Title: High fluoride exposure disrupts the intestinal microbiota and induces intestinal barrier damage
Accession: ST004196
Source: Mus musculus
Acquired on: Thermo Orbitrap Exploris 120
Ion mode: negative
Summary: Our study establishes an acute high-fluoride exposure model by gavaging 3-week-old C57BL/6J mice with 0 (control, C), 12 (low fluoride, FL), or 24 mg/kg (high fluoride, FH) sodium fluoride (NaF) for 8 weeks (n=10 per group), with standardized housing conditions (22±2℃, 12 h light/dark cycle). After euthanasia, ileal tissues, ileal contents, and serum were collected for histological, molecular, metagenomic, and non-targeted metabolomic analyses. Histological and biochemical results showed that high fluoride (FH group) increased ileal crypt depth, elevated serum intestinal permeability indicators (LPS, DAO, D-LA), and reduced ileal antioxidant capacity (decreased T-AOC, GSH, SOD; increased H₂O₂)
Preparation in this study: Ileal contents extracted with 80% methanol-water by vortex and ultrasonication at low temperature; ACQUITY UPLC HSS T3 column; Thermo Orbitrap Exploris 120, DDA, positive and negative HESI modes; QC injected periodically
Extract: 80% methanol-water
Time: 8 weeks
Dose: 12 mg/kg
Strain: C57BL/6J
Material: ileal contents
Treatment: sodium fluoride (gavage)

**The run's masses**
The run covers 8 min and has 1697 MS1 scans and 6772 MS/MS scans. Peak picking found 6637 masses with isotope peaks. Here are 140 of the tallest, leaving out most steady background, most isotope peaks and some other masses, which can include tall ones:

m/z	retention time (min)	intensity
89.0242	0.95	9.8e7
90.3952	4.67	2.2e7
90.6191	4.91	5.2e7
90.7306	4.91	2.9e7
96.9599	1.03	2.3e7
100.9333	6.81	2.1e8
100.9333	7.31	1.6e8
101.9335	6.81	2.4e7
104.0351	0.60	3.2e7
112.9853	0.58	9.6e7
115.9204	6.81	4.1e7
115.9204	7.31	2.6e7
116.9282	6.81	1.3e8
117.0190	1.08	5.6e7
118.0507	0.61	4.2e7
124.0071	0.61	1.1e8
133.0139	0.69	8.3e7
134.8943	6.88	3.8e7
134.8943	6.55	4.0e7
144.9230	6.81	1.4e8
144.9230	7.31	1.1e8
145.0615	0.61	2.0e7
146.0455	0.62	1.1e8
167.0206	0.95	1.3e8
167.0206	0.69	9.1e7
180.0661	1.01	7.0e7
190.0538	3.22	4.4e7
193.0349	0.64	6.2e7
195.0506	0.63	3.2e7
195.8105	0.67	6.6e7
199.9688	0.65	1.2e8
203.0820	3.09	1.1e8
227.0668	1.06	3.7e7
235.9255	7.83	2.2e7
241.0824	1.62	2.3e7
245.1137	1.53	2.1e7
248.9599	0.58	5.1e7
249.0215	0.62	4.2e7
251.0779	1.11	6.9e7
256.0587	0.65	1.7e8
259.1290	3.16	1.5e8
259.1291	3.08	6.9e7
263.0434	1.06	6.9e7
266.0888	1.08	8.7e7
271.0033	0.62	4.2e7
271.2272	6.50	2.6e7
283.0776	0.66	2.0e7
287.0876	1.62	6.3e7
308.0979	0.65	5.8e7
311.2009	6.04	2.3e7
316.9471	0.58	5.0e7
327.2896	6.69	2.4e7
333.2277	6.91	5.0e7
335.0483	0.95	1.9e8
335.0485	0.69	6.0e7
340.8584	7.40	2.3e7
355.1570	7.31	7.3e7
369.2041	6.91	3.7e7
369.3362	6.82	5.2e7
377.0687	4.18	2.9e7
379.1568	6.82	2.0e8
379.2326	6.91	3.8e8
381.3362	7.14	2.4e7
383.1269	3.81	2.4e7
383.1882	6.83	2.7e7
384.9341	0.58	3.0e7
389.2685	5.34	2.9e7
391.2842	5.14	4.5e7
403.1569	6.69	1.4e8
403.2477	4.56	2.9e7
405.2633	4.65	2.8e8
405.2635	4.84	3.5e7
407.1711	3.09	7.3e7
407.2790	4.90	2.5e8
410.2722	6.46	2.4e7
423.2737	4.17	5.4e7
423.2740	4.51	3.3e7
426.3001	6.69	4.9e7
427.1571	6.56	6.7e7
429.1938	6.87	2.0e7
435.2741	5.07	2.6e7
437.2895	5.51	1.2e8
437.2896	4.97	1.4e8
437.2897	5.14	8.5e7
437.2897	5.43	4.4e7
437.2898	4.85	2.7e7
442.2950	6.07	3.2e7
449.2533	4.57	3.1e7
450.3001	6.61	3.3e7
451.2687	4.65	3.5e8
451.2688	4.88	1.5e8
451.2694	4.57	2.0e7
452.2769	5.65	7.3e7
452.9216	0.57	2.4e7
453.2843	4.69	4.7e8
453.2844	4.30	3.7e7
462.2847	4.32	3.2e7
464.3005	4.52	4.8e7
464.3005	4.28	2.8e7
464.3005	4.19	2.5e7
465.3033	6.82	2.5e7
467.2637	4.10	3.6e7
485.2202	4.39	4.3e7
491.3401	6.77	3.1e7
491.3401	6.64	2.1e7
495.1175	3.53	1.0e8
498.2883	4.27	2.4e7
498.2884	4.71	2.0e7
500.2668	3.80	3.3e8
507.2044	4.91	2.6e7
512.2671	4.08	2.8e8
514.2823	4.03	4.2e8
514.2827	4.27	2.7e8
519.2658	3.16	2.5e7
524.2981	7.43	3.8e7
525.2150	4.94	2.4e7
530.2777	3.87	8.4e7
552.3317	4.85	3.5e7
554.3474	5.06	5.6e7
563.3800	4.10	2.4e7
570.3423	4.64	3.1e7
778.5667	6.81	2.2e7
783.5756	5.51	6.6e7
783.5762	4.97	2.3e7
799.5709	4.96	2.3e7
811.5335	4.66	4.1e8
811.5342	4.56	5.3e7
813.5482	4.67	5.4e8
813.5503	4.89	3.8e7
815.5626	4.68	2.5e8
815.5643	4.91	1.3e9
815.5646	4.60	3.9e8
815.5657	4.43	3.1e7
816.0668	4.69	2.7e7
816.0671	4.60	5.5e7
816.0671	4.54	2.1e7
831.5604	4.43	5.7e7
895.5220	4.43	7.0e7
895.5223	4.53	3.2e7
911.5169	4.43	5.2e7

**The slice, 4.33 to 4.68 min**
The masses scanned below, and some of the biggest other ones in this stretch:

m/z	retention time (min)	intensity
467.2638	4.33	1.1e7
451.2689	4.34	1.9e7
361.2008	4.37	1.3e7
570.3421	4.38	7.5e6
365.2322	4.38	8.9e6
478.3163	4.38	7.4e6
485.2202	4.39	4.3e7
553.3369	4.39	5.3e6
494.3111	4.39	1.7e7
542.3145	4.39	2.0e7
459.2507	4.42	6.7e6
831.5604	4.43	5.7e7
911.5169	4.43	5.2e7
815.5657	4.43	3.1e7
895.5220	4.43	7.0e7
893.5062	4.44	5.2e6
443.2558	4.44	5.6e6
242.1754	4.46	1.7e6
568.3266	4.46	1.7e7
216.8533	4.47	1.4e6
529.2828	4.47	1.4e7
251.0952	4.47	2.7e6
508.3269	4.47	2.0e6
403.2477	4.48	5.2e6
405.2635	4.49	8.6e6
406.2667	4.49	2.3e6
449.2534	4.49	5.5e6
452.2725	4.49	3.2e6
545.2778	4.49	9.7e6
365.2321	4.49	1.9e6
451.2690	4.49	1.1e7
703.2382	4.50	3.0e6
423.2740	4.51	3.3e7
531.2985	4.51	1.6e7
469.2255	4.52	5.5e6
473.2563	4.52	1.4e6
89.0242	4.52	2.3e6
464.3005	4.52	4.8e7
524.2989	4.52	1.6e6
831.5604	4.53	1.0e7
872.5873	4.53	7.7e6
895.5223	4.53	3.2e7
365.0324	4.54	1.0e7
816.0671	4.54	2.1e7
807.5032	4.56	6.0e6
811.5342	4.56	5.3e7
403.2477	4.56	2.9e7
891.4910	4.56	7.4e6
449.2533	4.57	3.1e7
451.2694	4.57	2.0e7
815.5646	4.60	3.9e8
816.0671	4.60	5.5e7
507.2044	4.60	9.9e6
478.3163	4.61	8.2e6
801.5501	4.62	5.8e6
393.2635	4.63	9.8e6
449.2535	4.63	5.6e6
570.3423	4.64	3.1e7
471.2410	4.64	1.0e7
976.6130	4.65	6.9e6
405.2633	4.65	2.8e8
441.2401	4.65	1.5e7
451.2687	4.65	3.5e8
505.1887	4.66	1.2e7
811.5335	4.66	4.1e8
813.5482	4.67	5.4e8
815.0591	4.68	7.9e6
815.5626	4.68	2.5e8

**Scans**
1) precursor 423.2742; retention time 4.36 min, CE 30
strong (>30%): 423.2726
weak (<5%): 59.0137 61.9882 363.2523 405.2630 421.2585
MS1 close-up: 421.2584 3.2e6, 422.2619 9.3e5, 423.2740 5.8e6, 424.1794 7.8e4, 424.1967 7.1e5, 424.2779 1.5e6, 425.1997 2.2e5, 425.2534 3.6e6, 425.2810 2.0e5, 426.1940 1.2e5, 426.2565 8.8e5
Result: The ion is C24H39O6-. (p = 1.00).
Peak assignments:
  423.2726 C24H39O6- precursor
  405.2630 C24H37O5- (loss of H2O)
  363.2523 C22H35O4- (loss of C2H4O2)
  59.0137 C2H3O2-

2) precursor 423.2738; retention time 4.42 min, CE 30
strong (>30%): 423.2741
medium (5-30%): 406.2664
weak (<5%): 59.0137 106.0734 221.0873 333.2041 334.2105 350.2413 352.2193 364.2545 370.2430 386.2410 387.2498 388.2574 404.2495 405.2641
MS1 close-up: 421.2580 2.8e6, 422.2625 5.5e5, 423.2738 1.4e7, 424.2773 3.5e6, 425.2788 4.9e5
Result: The ion is C24H39O6-. This scan alone may not settle the call.

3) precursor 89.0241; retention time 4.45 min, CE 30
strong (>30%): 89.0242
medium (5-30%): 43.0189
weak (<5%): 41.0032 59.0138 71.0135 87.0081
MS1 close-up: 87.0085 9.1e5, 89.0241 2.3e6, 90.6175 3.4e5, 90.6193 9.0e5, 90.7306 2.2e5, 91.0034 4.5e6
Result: The ion is C3H5O3-. (p = 1.00).
Peak assignments:
  89.0242 C3H5O3- precursor
  71.0135 C3H3O2- (loss of H2O)
  59.0138 C2H3O2- (loss of CH2O)
  43.0189 C2H3O- (loss of CH2O2)
  41.0032 C2HO- (loss of CH4O2)

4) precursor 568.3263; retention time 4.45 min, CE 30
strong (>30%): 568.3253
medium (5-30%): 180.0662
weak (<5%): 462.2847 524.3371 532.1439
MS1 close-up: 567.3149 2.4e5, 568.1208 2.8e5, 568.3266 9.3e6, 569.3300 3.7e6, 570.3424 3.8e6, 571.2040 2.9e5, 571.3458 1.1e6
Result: Ion C33H46NO7-, likely [M-H]- of C33H47NO7; structure open. (p = 0.99). Likely class: Steroids and steroid derivatives.
Peak assignments:
  568.3253 C33H46NO7- precursor
  524.3371 C32H46NO5- (loss of CO2)
  462.2847 C26H40NO6-
  180.0662 C9H10NO3-
Structure candidates for C33H47NO7 [M-H]-, most likely first:
  CC(CCC(=O)NC(Cc1ccc(O)cc1)C(=O)O)C1CCC2C3C(O)CC4CC(O)CCC4(C)C3CC(=O)C12C (in silico): 0.10
  CC(CCC(=O)NC(Cc1ccc(O)cc1)C(=O)O)C1CCC2C3C(=O)C(O)C4CC(O)CCC4(C)C3CCC12C (in silico): 0.05
  not listed: 0.85

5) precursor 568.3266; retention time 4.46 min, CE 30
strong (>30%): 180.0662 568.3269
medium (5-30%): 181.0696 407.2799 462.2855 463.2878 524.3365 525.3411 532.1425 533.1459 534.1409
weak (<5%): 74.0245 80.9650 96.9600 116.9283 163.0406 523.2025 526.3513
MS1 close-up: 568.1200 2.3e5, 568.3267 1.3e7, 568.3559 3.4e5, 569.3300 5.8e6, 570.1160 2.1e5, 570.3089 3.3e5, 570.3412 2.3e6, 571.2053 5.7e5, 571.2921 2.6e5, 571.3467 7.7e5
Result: Ion C33H46NO7-, likely [M-H]- of C33H47NO7; structure open. (p = 0.82). Likely class: Steroids and steroid derivatives.
Peak assignments:
  568.3269 C33H46NO7- precursor
  524.3365 C32H46NO5- (loss of CO2)
  462.2855 C26H40NO6-
  407.2799 C24H39O5-
  180.0662 C9H10NO3-
Structure candidates for C33H47NO7 [M-H]-, most likely first:
  CC(CCC(=O)NC(Cc1ccc(O)cc1)C(=O)O)C1CCC2C3C(O)CC4CC(=O)CCC4(C)C3CC(O)C12C (in silico): 0.10
  CC(CCC(=O)NC(Cc1ccc(O)cc1)C(=O)O)C1CCC2C3C(=O)C(O)C4CC(O)CCC4(C)C3CCC12C (in silico): 0.04
  not listed: 0.86

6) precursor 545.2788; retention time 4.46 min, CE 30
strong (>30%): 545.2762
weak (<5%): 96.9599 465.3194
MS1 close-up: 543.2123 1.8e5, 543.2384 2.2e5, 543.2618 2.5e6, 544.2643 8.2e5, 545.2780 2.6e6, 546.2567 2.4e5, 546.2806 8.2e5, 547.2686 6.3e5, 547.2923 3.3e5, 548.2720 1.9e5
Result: The ion is C27H45O9S-. (p = 0.98). Likely class: Steroids and steroid derivatives.
Peak assignments:
  545.2762 C27H45O9S- precursor
  96.9599 HO4S-

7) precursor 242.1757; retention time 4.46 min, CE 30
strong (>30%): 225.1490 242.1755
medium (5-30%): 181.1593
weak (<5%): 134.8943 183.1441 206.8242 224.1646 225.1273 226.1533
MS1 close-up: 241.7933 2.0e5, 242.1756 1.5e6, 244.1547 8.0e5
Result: Ion C13H24NO3-, likely [M-H]- of C13H25NO3; structure open. (p = 0.99). Likely class: Fatty Acyls.
Peak assignments:
  242.1755 C13H24NO3- precursor
  225.1490 C13H21O3- (loss of NH3)
  224.1646 C13H22NO2- (loss of H2O)
  181.1593 C12H21O- (loss of CH3NO2)
Structure candidates for C13H25NO3 [M-H]-, most likely first:
  13-amino-13-oxotridecanoic acid, NC(=O)CCCCCCCCCCCC(=O)O (in silico): 0.17
  not listed: 0.83

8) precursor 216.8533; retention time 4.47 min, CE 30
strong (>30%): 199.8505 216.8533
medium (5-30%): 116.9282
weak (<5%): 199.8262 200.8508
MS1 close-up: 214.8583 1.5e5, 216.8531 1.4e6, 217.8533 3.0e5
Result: Likely inorganic or metal-containing ion. (p = 0.80)

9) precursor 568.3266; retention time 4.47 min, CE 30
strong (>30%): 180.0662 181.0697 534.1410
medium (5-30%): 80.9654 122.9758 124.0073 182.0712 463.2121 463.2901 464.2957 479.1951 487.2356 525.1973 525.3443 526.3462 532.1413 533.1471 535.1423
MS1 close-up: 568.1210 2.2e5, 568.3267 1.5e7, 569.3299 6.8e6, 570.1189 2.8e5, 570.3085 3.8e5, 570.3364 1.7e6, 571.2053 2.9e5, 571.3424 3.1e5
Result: Ion C33H46NO7-, likely [M-H]- of C33H47NO7; structure open. Much of the strong signal is not assigned to this ion.

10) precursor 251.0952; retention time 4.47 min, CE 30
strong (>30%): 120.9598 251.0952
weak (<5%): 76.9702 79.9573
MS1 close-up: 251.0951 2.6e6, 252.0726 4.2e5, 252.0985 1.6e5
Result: Ion C10H19O5S-, likely [M-H]- of C10H20O5S; structure open. (p = 1.00). Likely class: Organic sulfonic acids and derivatives.
Peak assignments:
  251.0952 C10H19O5S- precursor
  120.9598 C2HO4S-
Structure candidates for C10H20O5S [M-H]-, most likely first:
  2-octoxy-2-oxoethanesulfonic acid, CCCCCCCCOC(=O)CS(=O)(=O)O: 0.47
  2-(6-methylheptoxy)-2-oxoethanesulfonic acid, CC(C)CCCCCOC(=O)CS(=O)(=O)O: 0.06
  CCCCC(CC)COC(=O)CS(=O)(=O)O (in silico): 0.05
  not listed: 0.42

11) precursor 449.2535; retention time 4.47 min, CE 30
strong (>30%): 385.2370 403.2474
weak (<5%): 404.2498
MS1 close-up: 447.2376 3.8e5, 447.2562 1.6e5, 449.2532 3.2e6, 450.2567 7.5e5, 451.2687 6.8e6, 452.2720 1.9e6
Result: The ion is C25H37O7-. (p = 0.99). Likely class: Steroids and steroid derivatives.
Peak assignments:
  403.2474 C24H35O5- (loss of CH2O2)
  385.2370 C24H33O4- (loss of CH2O2 + H2O)

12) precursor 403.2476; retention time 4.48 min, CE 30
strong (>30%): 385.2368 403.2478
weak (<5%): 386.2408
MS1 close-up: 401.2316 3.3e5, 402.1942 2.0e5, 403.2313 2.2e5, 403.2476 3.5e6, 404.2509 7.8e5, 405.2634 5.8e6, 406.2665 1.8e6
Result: Appears at about the same time as scan 11, whose fragments include this mass, so it may be a piece formed before the scan. Going by this scan only: Ion C24H35O5-, likely [M-H]- of C24H36O5; structure open. (p = 0.96).
Peak assignments:
  403.2478 C24H35O5- precursor
  385.2368 C24H33O4- (loss of H2O)

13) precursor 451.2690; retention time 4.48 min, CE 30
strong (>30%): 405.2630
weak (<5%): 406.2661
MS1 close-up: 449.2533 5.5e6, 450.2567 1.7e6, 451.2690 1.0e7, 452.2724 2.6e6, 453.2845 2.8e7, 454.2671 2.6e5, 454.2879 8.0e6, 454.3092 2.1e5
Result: The ion is C25H39O7-. (p = 1.00). Likely class: Steroids and steroid derivatives.
Peak assignments:
  405.2630 C24H37O5- (loss of CH2O2)

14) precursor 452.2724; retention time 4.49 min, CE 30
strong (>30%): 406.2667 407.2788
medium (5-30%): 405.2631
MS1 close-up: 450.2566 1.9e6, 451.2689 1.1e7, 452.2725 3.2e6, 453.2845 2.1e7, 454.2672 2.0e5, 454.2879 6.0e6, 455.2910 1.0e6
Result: The ion is C25H39O7-. What was isolated is the M+1 isotope of that ion.

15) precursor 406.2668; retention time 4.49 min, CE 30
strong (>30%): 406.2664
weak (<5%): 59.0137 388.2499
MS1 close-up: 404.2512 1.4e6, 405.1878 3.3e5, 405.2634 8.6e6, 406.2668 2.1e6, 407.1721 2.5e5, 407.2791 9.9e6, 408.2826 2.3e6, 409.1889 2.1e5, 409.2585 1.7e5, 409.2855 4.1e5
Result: The ion is C24H37O5-. What was isolated is the M+1 isotope of that ion.

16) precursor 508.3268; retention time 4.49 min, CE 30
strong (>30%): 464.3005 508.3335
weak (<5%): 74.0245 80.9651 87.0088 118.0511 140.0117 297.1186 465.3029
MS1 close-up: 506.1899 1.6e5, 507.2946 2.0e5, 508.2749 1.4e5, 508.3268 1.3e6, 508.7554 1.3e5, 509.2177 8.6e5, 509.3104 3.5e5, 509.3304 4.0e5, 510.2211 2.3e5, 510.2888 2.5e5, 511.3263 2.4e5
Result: Ranked ion formulas (unconfirmed): C28H46NO7- 0.93. If right, neutral C28H47NO7, [M-H]-. Assuming C28H46NO7-: fragments: 464.3005 C26H42NO6-, 74.0245 C2H4NO2-. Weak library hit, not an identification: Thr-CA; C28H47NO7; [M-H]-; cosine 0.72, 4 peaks.

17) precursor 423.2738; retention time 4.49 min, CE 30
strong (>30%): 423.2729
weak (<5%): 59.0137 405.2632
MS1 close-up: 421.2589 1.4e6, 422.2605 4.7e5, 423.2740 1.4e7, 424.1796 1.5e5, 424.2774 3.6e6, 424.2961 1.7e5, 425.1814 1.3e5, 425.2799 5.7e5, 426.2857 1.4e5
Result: The ion is C24H39O6-. (p = 0.99).
Peak assignments:
  423.2729 C24H39O6- precursor
  405.2632 C24H37O5- (loss of H2O)
  59.0137 C2H3O2-

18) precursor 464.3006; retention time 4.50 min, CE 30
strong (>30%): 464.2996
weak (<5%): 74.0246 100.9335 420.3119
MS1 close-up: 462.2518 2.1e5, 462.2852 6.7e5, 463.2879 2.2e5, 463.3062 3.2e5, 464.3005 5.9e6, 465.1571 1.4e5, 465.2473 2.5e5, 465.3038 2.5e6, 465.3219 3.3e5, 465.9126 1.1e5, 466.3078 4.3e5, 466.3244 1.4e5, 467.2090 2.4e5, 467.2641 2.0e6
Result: [M-H]- of C26H43NO6; a weak lead is glycocholic acid, CC(CCC(=O)NCC(=O)O)C1CCC2C3C(O)CC4CC(O)CCC4(C)C3CC(O)C12C or something close to it. (p = 0.62). Likely class: Steroids and steroid derivatives.
Peak assignments:
  464.2996 C26H42NO6- precursor
  420.3119 C25H42NO4- (loss of CO2)
  74.0246 C2H4NO2-
Structure candidates for C26H43NO6 [M-H]-, most likely first:
  glycocholic acid, CC(CCC(=O)NCC(=O)O)C1CCC2C3C(O)CC4CC(O)CCC4(C)C3CC(O)C12C: 0.36
  CC(CCC(=O)NCC(=O)O)C1CCC2C3CC(O)C4C(O)CCCC4(C)C3CC(O)C12C: 0.12
  CC(CCC(=O)NCC(=O)O)C1CCC2C3CC(O)C4CC(O)CCC4(C)C3CC(O)C12C: 0.12
  CC(CCC(=O)NCC(=O)O)C1CCC2C3(O)CCC4CC(O)CCC4(C)C3CC(O)C12C: 0.05
  CC(CCC(=O)NCC(=O)O)C1CCC2C3C(O)CC4CC(O)CCC4(C)C3CC(C)C12O: 0.05
  not listed: 0.30

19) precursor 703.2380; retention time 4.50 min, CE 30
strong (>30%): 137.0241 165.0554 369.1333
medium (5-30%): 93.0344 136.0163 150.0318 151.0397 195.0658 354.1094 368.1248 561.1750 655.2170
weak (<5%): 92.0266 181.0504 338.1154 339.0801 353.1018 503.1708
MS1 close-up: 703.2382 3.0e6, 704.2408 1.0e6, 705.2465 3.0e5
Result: Ranked ion formulas (unconfirmed): C38H39O13- 0.87. If right, neutral C38H40O13, [M-H]-. Assuming C38H39O13-: fragments: 655.2170 C37H35O11-, 561.1750 C31H29O10-, 503.1708 C29H27O8-, 369.1333 C21H21O6-, 353.1018 C20H17O6-, 195.0658 C10H11O4-, 165.0554 C9H9O3-, 151.0397 C8H7O3-, 137.0241 C7H5O3-, 93.0344 C6H5O-. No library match.

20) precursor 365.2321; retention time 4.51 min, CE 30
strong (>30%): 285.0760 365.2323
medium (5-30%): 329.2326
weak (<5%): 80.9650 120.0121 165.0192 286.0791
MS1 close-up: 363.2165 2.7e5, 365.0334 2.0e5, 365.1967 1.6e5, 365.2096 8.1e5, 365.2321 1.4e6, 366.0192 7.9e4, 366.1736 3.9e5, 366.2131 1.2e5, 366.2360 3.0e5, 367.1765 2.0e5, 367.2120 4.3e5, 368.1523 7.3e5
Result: Tentative composition C21H33O5-. This scan alone may not settle the call.

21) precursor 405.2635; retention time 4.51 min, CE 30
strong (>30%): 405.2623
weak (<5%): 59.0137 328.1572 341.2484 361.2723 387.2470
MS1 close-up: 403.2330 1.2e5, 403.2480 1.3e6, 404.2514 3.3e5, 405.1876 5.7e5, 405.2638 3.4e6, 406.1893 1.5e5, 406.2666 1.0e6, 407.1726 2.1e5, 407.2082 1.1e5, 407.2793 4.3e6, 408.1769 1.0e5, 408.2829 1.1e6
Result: Appears at about the same time as scan 1, whose fragments include this mass, so it may be a piece broken off in the ion source. Without that clue: Ion C24H37O5-, likely [M-H]- of C24H38O5; structure open.

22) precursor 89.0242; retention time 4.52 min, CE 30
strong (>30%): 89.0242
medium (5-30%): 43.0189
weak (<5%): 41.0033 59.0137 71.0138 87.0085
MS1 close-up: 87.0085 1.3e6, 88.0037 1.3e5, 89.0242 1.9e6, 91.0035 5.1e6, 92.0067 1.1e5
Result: The ion is C3H5O3-. Possibly formed in the source. (p = 1.00).
Peak assignments:
  89.0242 C3H5O3- precursor
  71.0138 C3H3O2- (loss of H2O)
  59.0137 C2H3O2- (loss of CH2O)
  43.0189 C2H3O- (loss of CH2O2)
  41.0033 C2HO- (loss of CH4O2)

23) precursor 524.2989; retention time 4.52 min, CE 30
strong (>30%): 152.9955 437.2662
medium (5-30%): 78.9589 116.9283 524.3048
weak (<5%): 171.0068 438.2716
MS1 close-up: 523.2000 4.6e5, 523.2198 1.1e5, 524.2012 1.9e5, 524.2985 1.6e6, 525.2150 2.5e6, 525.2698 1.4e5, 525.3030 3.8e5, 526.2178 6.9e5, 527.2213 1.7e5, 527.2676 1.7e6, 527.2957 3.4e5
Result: Lipid LPS 18:0 (C24H48NO9P, [M-H]-), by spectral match.
Peak assignments:
  437.2662 C21H42O7P- (loss of C3H5NO2)
  171.0068 C3H8O6P-
  152.9955 C3H6O5P-
  78.9589 O3P-

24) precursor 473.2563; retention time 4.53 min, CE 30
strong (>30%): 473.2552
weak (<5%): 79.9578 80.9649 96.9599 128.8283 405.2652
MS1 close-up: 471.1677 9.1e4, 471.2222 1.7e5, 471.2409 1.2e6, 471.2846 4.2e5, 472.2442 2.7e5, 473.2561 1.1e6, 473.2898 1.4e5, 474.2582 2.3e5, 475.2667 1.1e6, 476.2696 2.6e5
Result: Tentative composition C24H41O7S-. (p = 0.54).
Peak assignments:
  473.2552 C24H41O7S- precursor
  96.9599 HO4S-
  80.9649 HO3S-
Structure candidates for C24H42O7S [M-H]-, most likely first:
  Petromyzonol sulfate, CC(CCCOS(=O)(=O)O)C1CCC2C3C(O)CC4CC(O)CCC4(C)C3CC(O)C12C: 0.48
  not listed: 0.52

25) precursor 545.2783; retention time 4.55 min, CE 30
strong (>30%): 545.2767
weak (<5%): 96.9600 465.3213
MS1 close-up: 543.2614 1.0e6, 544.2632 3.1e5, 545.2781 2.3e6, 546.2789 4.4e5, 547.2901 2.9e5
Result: The ion is C27H45O9S-. (p = 0.98).
Peak assignments:
  545.2767 C27H45O9S- precursor
  465.3213 C27H45O6- (loss of SO3)
  96.9600 HO4S-

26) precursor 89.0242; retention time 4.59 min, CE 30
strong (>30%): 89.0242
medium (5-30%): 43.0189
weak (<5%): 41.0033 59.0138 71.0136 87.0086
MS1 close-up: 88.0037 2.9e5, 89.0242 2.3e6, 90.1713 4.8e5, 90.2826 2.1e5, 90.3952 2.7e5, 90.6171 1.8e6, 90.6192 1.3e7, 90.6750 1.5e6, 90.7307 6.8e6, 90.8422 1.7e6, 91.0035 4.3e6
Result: The ion is C3H5O3-. (p = 1.00).
Peak assignments:
  89.0242 C3H5O3- precursor
  71.0136 C3H3O2- (loss of H2O)
  59.0138 C2H3O2- (loss of CH2O)
  43.0189 C2H3O- (loss of CH2O2)
  41.0033 C2HO- (loss of CH4O2)

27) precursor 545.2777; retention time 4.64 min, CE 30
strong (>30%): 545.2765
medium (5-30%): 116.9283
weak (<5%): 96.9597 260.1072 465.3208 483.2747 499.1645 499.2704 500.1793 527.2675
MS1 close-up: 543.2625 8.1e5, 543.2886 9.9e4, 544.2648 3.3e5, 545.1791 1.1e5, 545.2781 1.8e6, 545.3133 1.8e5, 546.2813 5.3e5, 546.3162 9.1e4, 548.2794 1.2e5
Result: The ion is C27H45O9S-. This scan alone may not settle the call.

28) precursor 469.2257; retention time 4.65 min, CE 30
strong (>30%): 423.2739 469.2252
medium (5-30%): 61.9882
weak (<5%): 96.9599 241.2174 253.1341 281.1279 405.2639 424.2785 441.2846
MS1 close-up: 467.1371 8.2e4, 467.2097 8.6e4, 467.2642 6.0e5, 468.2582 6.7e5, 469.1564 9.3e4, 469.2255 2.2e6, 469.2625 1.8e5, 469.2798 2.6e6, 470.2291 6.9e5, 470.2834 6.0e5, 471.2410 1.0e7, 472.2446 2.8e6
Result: Tentative composition C24H37O7S-. The call may need more than this one scan. The spectrum may be mixed.

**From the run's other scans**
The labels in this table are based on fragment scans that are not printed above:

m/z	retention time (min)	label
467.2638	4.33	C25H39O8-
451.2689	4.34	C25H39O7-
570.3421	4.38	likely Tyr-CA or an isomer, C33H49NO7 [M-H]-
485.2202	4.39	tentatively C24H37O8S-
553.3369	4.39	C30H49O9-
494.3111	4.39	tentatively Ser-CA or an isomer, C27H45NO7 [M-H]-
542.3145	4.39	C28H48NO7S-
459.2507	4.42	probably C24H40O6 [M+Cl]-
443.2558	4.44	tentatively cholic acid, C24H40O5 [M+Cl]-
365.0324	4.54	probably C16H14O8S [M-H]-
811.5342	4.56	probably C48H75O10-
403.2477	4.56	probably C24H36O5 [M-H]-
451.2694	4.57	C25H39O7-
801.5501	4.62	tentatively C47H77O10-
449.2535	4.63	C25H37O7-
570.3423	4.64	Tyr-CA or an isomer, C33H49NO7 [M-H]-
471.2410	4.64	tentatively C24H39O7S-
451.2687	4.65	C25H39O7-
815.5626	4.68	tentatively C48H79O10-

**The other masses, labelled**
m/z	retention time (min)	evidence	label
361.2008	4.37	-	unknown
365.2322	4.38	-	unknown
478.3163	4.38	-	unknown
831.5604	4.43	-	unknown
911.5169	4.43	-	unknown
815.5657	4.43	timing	probably [2M-H]- of the molecule that gives 443.2558 (tentatively cholic acid)
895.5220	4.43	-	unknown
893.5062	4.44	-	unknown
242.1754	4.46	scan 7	probably C13H25NO3 [M-H]-
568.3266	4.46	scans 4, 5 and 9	probably C33H47NO7 [M-H]-
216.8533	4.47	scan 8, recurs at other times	probably an inorganic or metal-containing ion (perhaps background, or a peak's tail)
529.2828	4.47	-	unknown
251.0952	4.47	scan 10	probably C10H20O5S [M-H]-
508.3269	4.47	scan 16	unknown
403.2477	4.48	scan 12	probably C24H36O5 [M-H]-
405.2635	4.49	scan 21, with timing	C24H37O5-, probably an in-source fragment of the molecule that gives 423.2740 (C24H39O6-)
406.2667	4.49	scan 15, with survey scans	probably an isotope peak of 405.2635
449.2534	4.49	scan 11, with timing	probably [M+HCOO]- of the molecule that gives 403.2477 (C24H36O5)
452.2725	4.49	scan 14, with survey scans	probably an isotope peak of 451.2690
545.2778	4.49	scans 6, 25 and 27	C27H45O9S-
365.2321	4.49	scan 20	tentatively C21H33O5-
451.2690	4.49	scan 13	C25H39O7-
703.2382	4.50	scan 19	unknown
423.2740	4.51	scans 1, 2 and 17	C24H39O6-
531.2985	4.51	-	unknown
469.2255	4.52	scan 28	tentatively C24H37O7S- (the spectrum may be mixed)
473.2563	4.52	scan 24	tentatively C24H41O7S-
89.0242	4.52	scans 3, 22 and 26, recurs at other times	C3H5O3- (perhaps background, or a peak's tail)
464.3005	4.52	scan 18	tentatively glycocholic acid or an isomer, C26H43NO6 [M-H]-
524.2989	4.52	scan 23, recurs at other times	putatively LPS 18:0, C24H48NO9P [M-H]- (perhaps background, or a peak's tail)
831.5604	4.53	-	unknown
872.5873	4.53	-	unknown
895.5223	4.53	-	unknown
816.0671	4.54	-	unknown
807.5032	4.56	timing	probably [2M-H]- of the molecule that gives 403.2477 (C24H36O5)
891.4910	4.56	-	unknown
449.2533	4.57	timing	probably [M+HCOO]- of the molecule that gives 403.2477 (C24H36O5)
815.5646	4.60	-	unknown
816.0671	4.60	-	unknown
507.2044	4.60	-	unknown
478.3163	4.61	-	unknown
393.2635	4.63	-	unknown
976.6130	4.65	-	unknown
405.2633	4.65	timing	probably [M-H]- of the molecule that gives 451.2687 (C24H38O5)
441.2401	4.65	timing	probably [M+Cl]- of the molecule that gives 451.2687 (C24H38O5)
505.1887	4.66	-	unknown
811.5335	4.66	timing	probably [2M-H]- of the molecule that gives 451.2687 (C24H38O5)
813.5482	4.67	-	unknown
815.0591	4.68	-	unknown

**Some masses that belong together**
- At 4.44 min, 2 masses probably come from one molecule, tentatively cholic acid (C24H40O5): 443.2558 [M+Cl]- and 815.5657 [2M-H]-.
- At 4.48 min, 2 masses probably come from one molecule, C24H36O5: 403.2477 [M-H]- and 449.2534 [M+HCOO]-.
- At 4.56 min, 3 masses probably come from one molecule, C24H36O5: 403.2477 [M-H]-, 449.2533 [M+HCOO]- and 807.5032 [2M-H]-.
- At 4.65 min, 4 masses probably come from one molecule, C24H38O5: 451.2687 [M+HCOO]-, 405.2633 [M-H]-, 441.2401 [M+Cl]- and 811.5335 [2M-H]-.